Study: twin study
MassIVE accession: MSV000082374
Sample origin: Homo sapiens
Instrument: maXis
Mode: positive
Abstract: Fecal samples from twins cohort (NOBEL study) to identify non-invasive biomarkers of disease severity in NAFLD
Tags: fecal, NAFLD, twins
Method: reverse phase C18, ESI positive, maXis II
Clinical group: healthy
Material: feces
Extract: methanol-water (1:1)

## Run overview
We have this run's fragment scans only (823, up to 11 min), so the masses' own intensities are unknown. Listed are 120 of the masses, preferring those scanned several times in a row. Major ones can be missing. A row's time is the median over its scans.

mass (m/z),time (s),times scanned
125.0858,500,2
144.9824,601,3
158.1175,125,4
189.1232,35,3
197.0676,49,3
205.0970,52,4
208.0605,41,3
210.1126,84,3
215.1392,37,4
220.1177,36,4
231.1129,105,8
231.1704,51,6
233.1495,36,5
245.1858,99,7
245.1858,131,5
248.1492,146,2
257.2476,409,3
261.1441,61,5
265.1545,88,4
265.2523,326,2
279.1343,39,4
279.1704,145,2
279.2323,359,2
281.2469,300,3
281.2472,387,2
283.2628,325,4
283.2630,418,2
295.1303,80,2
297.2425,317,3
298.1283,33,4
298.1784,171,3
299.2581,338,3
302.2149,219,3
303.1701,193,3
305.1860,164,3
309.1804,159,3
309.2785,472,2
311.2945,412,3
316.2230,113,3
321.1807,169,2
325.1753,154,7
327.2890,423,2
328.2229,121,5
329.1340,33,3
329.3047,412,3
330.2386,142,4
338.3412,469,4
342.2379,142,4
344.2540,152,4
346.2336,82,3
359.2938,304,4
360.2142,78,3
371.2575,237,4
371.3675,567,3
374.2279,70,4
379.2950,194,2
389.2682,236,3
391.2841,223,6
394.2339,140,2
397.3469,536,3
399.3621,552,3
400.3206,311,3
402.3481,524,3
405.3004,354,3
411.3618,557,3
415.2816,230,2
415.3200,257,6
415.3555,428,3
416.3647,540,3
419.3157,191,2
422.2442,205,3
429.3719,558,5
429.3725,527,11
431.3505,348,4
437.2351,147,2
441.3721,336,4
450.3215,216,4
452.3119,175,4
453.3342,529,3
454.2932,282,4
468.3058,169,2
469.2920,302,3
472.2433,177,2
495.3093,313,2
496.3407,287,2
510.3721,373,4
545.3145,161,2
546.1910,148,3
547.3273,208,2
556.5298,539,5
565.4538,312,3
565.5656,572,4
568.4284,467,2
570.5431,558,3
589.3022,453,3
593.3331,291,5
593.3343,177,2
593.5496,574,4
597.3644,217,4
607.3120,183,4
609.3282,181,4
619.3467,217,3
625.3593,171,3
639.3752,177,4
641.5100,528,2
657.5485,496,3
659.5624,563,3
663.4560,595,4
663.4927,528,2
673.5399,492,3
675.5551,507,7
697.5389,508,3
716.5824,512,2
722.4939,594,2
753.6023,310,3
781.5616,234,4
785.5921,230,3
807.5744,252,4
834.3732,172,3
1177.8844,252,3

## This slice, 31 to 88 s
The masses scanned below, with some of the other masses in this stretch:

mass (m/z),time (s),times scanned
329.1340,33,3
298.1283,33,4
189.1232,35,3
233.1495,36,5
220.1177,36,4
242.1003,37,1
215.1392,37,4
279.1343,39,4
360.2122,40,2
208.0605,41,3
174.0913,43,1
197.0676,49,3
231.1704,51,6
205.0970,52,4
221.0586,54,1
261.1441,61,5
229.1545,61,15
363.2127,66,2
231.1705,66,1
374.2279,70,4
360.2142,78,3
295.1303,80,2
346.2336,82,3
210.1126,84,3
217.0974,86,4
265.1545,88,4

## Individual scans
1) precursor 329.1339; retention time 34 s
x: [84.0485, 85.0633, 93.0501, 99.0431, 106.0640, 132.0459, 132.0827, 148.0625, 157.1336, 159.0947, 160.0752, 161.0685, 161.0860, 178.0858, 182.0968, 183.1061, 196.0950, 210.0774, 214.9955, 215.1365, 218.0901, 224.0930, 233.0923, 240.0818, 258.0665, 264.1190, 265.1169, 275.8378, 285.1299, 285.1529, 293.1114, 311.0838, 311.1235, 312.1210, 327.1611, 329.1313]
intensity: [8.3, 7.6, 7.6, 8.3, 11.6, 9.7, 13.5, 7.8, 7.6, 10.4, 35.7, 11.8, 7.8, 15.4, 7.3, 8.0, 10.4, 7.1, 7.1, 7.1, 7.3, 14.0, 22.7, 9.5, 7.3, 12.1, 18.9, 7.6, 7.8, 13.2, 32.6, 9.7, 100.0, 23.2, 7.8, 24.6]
Ion formula probably C14H21N2O7+.
Peaks:
  99.0431 = C5H7O2+
  106.0640 = C7H8N+
  157.1336 = C8H17N2O+
  160.0752 = C10H10NO+
  178.0858 = C10H12NO2+
  182.0968 = C13H12N+
  233.0923 = C12H13N2O3+
  265.1169 = C13H17N2O4+
  293.1114 = C14H17N2O5+
  311.1235 = C14H19N2O6+
  329.1313 = precursor

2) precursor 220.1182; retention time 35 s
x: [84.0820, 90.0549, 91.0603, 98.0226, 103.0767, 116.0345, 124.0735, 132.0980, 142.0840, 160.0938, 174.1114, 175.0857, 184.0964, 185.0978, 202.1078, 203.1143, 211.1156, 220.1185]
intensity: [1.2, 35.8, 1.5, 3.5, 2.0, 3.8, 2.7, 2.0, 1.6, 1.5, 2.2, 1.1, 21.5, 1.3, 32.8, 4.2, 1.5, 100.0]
C9H17NO5, seen as [M+H]+. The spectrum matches pantothenic acid, CC(C)(CO)C(O)C(=O)NCCC(=O)O (MSI level 2).
Peaks:
  90.0549 = C3H8NO2+
  98.0226 = C4H4NO2+
  116.0345 = C4H6NO3+ from *C(=O)NCCC(=O)O
  174.1114 = C8H16NO3+
  184.0964 = C9H14NO3+
  202.1078 = C9H16NO4+
  220.1185 = precursor

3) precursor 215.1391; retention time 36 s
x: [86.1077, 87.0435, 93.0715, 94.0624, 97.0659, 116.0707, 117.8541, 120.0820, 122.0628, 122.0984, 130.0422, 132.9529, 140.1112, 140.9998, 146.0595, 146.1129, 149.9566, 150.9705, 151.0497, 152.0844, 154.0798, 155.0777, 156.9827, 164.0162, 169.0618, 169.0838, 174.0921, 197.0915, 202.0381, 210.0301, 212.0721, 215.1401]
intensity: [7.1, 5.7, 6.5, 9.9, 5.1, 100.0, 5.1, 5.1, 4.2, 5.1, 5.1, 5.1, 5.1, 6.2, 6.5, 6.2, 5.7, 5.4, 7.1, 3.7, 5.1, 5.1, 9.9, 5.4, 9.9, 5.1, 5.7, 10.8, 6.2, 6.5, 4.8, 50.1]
Ion formula probably C10H19N2O3+.
Peaks:
  87.0435 = C4H7O2+
  116.0707 = C5H10NO2+
  215.1401 = precursor

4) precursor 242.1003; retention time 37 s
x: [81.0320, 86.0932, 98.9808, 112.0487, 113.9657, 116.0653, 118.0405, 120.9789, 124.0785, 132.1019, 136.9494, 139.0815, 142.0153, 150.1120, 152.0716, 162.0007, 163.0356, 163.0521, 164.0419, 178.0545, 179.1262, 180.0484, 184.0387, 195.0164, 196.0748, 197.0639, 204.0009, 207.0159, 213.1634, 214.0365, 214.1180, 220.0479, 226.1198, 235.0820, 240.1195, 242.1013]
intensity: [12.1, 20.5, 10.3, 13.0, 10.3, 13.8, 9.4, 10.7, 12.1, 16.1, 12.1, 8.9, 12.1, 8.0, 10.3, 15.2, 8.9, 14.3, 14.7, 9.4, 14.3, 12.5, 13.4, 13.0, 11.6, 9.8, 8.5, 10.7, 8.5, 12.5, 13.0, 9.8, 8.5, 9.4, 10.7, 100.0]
Comes out with scan 2, and together they fit one molecule, C9H17NO5, as [M+H]+ there and [M+Na]+ here. From this scan alone: Low-mass fragments fit 150.1120 C6H16NO3+, 132.1019 C6H14NO2+. Formula: undetermined. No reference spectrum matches.

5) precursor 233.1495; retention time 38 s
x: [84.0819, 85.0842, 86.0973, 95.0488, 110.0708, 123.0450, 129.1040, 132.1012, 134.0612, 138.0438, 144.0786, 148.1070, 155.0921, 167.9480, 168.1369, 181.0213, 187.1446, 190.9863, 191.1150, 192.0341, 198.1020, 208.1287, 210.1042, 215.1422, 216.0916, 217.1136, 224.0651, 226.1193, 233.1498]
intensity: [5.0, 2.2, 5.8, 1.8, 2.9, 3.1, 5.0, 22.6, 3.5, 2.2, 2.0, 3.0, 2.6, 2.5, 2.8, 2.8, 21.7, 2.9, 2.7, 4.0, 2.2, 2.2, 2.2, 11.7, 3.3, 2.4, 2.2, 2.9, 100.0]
Ion C10H21N2O4+, likely [M+H]+ of C10H20N2O4; structure open.

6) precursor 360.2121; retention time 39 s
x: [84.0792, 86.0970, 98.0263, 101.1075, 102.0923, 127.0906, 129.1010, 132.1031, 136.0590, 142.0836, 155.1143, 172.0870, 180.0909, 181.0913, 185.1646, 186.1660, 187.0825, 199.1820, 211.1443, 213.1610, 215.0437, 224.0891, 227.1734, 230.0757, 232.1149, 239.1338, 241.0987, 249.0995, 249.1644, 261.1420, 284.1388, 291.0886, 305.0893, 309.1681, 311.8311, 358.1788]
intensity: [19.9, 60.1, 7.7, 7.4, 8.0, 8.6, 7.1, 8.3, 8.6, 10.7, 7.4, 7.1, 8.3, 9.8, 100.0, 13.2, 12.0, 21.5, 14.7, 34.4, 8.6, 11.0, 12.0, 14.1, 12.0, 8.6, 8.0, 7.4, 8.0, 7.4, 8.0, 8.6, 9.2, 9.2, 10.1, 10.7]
Ion C16H30N3O6+, likely [M+H]+ of C16H29N3O6; structure open. A better scan would help confirm this.
Peaks:
  86.0970 = C5H12N+
  101.1075 = C5H13N2+
  129.1010 = C6H13N2O+
  172.0870 = C10H10N3+
  185.1646 = C10H21N2O+
  211.1443 = C11H19N2O2+
  230.0757 = C8H12N3O5+
Ranked candidates for C16H29N3O6 [M+H]+:
  Leu-Val-Glu, CC(C)CC(N)C(=O)NC(C(=O)NC(CCC(=O)O)C(=O)O)C(C)C: 6%
  Ile-Val-Glu, CCC(C)C(N)C(=O)NC(C(=O)NC(CCC(=O)O)C(=O)O)C(C)C: 5%
  other: 89%

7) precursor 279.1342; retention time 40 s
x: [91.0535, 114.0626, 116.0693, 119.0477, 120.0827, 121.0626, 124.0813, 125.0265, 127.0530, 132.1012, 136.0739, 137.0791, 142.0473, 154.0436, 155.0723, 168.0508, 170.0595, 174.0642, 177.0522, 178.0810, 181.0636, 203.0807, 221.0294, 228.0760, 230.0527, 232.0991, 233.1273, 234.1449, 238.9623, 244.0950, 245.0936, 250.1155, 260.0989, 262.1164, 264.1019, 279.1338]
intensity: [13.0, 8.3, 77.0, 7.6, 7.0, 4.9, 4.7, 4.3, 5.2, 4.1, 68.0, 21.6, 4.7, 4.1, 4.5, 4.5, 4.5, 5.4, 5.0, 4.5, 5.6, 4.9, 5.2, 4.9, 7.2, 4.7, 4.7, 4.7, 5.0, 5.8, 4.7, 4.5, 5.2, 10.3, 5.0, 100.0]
The ion is C14H19N2O4+. A better scan would help confirm this.

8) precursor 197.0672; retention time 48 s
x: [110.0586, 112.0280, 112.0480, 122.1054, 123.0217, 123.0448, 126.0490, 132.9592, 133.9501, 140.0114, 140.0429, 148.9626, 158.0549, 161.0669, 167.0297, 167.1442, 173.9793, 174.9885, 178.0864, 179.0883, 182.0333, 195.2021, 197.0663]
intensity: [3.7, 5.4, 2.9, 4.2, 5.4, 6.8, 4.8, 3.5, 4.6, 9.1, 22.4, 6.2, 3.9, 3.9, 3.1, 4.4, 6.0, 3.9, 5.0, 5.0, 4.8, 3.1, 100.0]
The ion is C7H9N4O3+. A better scan would help confirm this.

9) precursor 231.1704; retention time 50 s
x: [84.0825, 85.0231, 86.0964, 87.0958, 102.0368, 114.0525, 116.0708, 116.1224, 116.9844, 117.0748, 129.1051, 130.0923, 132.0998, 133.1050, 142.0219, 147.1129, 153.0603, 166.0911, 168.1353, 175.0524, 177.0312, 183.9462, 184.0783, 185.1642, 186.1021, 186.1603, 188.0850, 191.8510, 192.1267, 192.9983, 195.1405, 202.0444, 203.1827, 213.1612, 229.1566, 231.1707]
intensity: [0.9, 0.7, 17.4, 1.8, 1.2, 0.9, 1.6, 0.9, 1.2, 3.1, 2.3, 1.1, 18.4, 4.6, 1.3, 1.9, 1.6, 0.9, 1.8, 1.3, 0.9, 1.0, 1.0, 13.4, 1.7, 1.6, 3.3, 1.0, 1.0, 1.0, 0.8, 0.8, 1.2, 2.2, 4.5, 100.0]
The ion is C11H23N2O3+. A better scan would help confirm this.

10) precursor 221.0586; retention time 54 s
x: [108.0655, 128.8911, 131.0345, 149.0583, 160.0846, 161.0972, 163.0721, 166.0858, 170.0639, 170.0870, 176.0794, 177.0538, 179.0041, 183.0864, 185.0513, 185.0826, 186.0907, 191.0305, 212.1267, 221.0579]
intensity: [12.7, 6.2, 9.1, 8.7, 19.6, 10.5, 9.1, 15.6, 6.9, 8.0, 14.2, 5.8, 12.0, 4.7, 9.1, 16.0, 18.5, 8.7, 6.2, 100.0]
Ion formula probably C10H10ClN4+. A better scan would help confirm this.

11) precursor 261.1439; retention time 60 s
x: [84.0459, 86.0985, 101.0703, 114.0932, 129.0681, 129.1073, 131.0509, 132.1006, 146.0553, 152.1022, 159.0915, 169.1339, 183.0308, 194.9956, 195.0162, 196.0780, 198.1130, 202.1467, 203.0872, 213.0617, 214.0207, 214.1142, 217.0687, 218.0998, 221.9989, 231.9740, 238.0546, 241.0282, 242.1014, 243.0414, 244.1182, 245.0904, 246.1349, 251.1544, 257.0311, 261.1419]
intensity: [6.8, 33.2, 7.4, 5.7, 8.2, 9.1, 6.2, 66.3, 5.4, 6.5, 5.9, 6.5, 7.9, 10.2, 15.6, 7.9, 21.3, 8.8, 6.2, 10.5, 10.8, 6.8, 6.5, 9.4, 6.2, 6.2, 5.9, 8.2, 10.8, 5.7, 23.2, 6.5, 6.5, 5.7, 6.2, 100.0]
Losses from the precursor: NH3 to 244.1182, C5H7NO3 to 132.1006. Low-mass fragments fit 169.1339 C9H17N2O+, 101.0703 C4H9N2O+. Formula: undetermined. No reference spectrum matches.

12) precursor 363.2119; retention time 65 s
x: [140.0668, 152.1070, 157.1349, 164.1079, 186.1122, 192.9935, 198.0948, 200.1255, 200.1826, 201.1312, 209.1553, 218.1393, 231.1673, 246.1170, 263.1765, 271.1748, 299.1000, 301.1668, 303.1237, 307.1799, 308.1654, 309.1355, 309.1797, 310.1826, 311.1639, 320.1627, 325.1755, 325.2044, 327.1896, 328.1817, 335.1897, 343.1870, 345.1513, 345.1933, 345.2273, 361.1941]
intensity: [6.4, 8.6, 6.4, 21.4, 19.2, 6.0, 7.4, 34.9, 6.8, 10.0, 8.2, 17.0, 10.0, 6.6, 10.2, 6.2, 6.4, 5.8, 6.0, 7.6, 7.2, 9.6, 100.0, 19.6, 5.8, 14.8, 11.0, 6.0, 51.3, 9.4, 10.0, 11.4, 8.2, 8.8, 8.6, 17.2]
Losses from the precursor: 2 H2O to 327.1896, 3 H2O to 309.1797. Low-mass fragments fit 152.1070 C9H14NO+. Formula: undetermined. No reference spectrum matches.

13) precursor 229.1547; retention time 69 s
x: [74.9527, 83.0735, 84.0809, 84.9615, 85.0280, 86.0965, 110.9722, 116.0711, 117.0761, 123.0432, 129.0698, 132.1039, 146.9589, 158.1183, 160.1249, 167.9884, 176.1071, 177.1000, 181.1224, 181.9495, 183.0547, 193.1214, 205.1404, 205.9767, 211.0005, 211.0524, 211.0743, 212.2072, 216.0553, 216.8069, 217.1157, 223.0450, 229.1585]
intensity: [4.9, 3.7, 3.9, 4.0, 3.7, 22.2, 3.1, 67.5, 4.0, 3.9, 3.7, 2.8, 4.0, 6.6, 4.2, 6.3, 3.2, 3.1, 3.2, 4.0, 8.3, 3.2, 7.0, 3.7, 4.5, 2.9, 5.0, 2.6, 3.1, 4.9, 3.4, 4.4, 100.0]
Low-mass fragments fit 116.0711 C5H10NO2+, 86.0965 C5H12N+, 85.0280 C4H5O2+, 84.0809 C5H10N+. Possible markers: 86.0965 (leucine or isoleucine immonium). Formula candidates: C11H21N2O3+ 0.23. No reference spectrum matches.

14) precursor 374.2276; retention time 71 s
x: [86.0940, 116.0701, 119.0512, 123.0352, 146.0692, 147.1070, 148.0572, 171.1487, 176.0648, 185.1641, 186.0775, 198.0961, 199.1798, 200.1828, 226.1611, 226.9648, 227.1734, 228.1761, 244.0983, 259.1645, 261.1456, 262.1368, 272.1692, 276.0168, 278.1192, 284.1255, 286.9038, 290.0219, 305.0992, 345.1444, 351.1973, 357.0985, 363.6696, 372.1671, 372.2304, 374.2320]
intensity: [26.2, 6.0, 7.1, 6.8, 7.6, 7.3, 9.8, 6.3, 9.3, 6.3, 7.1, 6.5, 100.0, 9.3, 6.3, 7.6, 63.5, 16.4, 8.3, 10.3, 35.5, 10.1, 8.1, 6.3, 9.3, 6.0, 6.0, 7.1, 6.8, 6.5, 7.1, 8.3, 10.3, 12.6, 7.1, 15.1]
Ion C17H32N3O6+, likely [M+H]+ of C17H31N3O6; structure open.
Peaks:
  116.0701 = C5H10NO2+
  171.1487 = C9H19N2O+
  185.1641 = C10H21N2O+
  198.0961 = C6H16NO6+
  199.1798 = C11H23N2O+
  259.1645 = C12H23N2O4+
  261.1456 = C11H21N2O5+
  374.2320 = precursor
Ranked candidates for C17H31N3O6 [M+H]+:
  Leu-Leu-Glu, CC(C)CC(N)C(=O)NC(CC(C)C)C(=O)NC(CCC(=O)O)C(=O)O: 14%
  Ile-Ile-Glu, CCC(C)C(N)C(=O)NC(C(=O)NC(CCC(=O)O)C(=O)O)C(C)CC: 12%
  Ile-Leu-Glu, CCC(C)C(N)C(=O)NC(CC(C)C)C(=O)NC(CCC(=O)O)C(=O)O: 6%
  CCC(C)C(N)C(=O)NC(C(=O)NC(CC(=O)O)C(=O)OC)C(C)CC (in silico): 3%
  other: 65%

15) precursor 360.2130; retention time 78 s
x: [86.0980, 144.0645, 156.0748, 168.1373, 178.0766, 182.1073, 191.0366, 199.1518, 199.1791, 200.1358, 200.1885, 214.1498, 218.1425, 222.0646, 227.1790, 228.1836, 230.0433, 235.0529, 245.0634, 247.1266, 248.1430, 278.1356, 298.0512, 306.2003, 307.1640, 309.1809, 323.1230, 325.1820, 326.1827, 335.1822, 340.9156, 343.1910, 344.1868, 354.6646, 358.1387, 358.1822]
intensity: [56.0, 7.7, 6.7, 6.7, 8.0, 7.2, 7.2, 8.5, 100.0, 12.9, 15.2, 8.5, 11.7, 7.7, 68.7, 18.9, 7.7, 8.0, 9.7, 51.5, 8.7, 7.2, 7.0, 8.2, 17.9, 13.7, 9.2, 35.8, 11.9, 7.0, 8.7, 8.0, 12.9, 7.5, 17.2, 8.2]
Ion formula probably C16H30N3O6+.

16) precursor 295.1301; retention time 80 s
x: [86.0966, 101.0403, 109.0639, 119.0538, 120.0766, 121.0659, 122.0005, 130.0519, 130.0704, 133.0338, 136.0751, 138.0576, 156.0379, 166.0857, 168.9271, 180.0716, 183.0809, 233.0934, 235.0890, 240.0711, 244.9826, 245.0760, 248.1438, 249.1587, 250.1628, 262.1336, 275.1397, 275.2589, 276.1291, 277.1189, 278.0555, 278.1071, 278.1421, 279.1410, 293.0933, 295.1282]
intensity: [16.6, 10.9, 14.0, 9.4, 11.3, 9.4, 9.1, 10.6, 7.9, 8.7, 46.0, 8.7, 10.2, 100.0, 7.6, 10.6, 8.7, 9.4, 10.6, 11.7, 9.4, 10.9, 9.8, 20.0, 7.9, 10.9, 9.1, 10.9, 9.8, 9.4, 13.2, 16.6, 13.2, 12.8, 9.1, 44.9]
[M+H]+ of C14H18N2O5; best candidate, uncertain: Glutamylphenylalanine, NC(CCC(=O)NC(Cc1ccccc1)C(=O)O)C(=O)O. Likely class: Carboxylic acids and derivatives. A better scan would help confirm this.
Peaks:
  86.0966 = C5H12N+
  109.0639 = C7H9O+
  130.0519 = C8H6N2+•
  136.0751 = C8H10NO+
  166.0857 = C9H12NO2+
  183.0809 = C13H11O+
  277.1189 = C14H17N2O4+
  295.1282 = precursor
Ranked candidates for C14H18N2O5 [M+H]+:
  Glutamylphenylalanine, NC(CCC(=O)NC(Cc1ccccc1)C(=O)O)C(=O)O: 51%
  other: 49%

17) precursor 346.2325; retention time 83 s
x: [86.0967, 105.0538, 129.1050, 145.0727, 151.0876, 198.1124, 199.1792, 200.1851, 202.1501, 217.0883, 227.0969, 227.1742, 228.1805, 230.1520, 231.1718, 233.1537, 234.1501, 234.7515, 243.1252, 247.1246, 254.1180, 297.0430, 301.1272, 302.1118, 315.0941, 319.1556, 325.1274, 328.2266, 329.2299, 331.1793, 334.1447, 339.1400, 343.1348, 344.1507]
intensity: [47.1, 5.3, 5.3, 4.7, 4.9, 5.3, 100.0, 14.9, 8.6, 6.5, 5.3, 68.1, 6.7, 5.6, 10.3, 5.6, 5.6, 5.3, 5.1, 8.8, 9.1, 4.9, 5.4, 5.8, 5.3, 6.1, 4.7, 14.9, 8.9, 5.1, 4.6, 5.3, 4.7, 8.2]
Ion formula probably C16H32N3O5+.
Peaks:
  86.0967 = C5H12N+
  105.0538 = C4H9O3+
  198.1124 = C10H16NO3+
  199.1792 = C11H23N2O+
  227.1742 = C12H23N2O2+
  230.1520 = C15H20NO+
  231.1718 = C14H21N3+•
  233.1537 = C15H21O2+
Ranked candidates for C16H31N3O5 [M+H]+:
  Ile-Ile-Thr, CCC(C)C(N)C(=O)NC(C(=O)NC(C(=O)O)C(C)O)C(C)CC: 17%
  Leu-Ile-Thr, CCC(C)C(NC(=O)C(N)CC(C)C)C(=O)NC(C(=O)O)C(C)O: 10%
  Leu-Leu-Thr, CC(C)CC(N)C(=O)NC(CC(C)C)C(=O)NC(C(=O)O)C(C)O: 6%
  Ile-Leu-Thr, CCC(C)C(N)C(=O)NC(CC(C)C)C(=O)NC(C(=O)O)C(C)O: 6%
  other: 61%

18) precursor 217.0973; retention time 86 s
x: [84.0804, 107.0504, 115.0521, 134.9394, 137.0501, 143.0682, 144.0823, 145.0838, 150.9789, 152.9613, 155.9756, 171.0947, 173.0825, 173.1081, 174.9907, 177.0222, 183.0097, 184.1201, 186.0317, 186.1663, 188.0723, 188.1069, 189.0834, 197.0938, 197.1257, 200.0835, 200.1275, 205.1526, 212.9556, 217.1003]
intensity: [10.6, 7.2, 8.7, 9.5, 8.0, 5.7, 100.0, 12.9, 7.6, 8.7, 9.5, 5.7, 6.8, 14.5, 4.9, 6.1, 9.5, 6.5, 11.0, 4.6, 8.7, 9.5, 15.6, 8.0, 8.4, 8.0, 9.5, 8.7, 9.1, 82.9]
Losses from the precursor: CO2 to 173.1081. Low-mass fragments fit 84.0804 C5H10N+. Formula: undetermined. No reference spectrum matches.

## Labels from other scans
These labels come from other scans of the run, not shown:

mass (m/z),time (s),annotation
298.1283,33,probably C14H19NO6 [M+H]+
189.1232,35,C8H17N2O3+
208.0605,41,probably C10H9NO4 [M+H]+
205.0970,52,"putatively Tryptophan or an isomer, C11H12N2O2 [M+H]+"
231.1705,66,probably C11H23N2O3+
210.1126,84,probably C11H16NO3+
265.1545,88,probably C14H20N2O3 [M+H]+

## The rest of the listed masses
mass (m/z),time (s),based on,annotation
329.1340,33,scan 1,tentatively C14H21N2O7+
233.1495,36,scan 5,probably C10H20N2O4 [M+H]+
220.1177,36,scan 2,"putatively pantothenic acid, C9H17NO5 [M+H]+"
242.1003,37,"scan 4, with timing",probably [M+Na]+ of the molecule that gives 220.1177 (putatively pantothenic acid)
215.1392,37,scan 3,tentatively C10H19N2O3+
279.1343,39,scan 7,probably C14H19N2O4+
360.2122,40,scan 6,probably C16H29N3O6 [M+H]+
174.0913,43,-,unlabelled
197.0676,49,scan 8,probably C7H9N4O3+
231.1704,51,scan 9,probably C11H23N2O3+
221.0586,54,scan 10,tentatively C10H10ClN4+
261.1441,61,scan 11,unlabelled
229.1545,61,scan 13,unlabelled
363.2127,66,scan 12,unlabelled
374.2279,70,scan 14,probably C17H31N3O6 [M+H]+
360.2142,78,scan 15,tentatively C16H30N3O6+
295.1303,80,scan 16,"tentatively Glutamylphenylalanine, C14H18N2O5 [M+H]+"
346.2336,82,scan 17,tentatively C16H32N3O5+
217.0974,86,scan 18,unlabelled

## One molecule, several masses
- At 36 s, 2 masses probably come from one molecule, putatively pantothenic acid (C9H17NO5): 220.1177 [M+H]+ and 242.1003 [M+Na]+.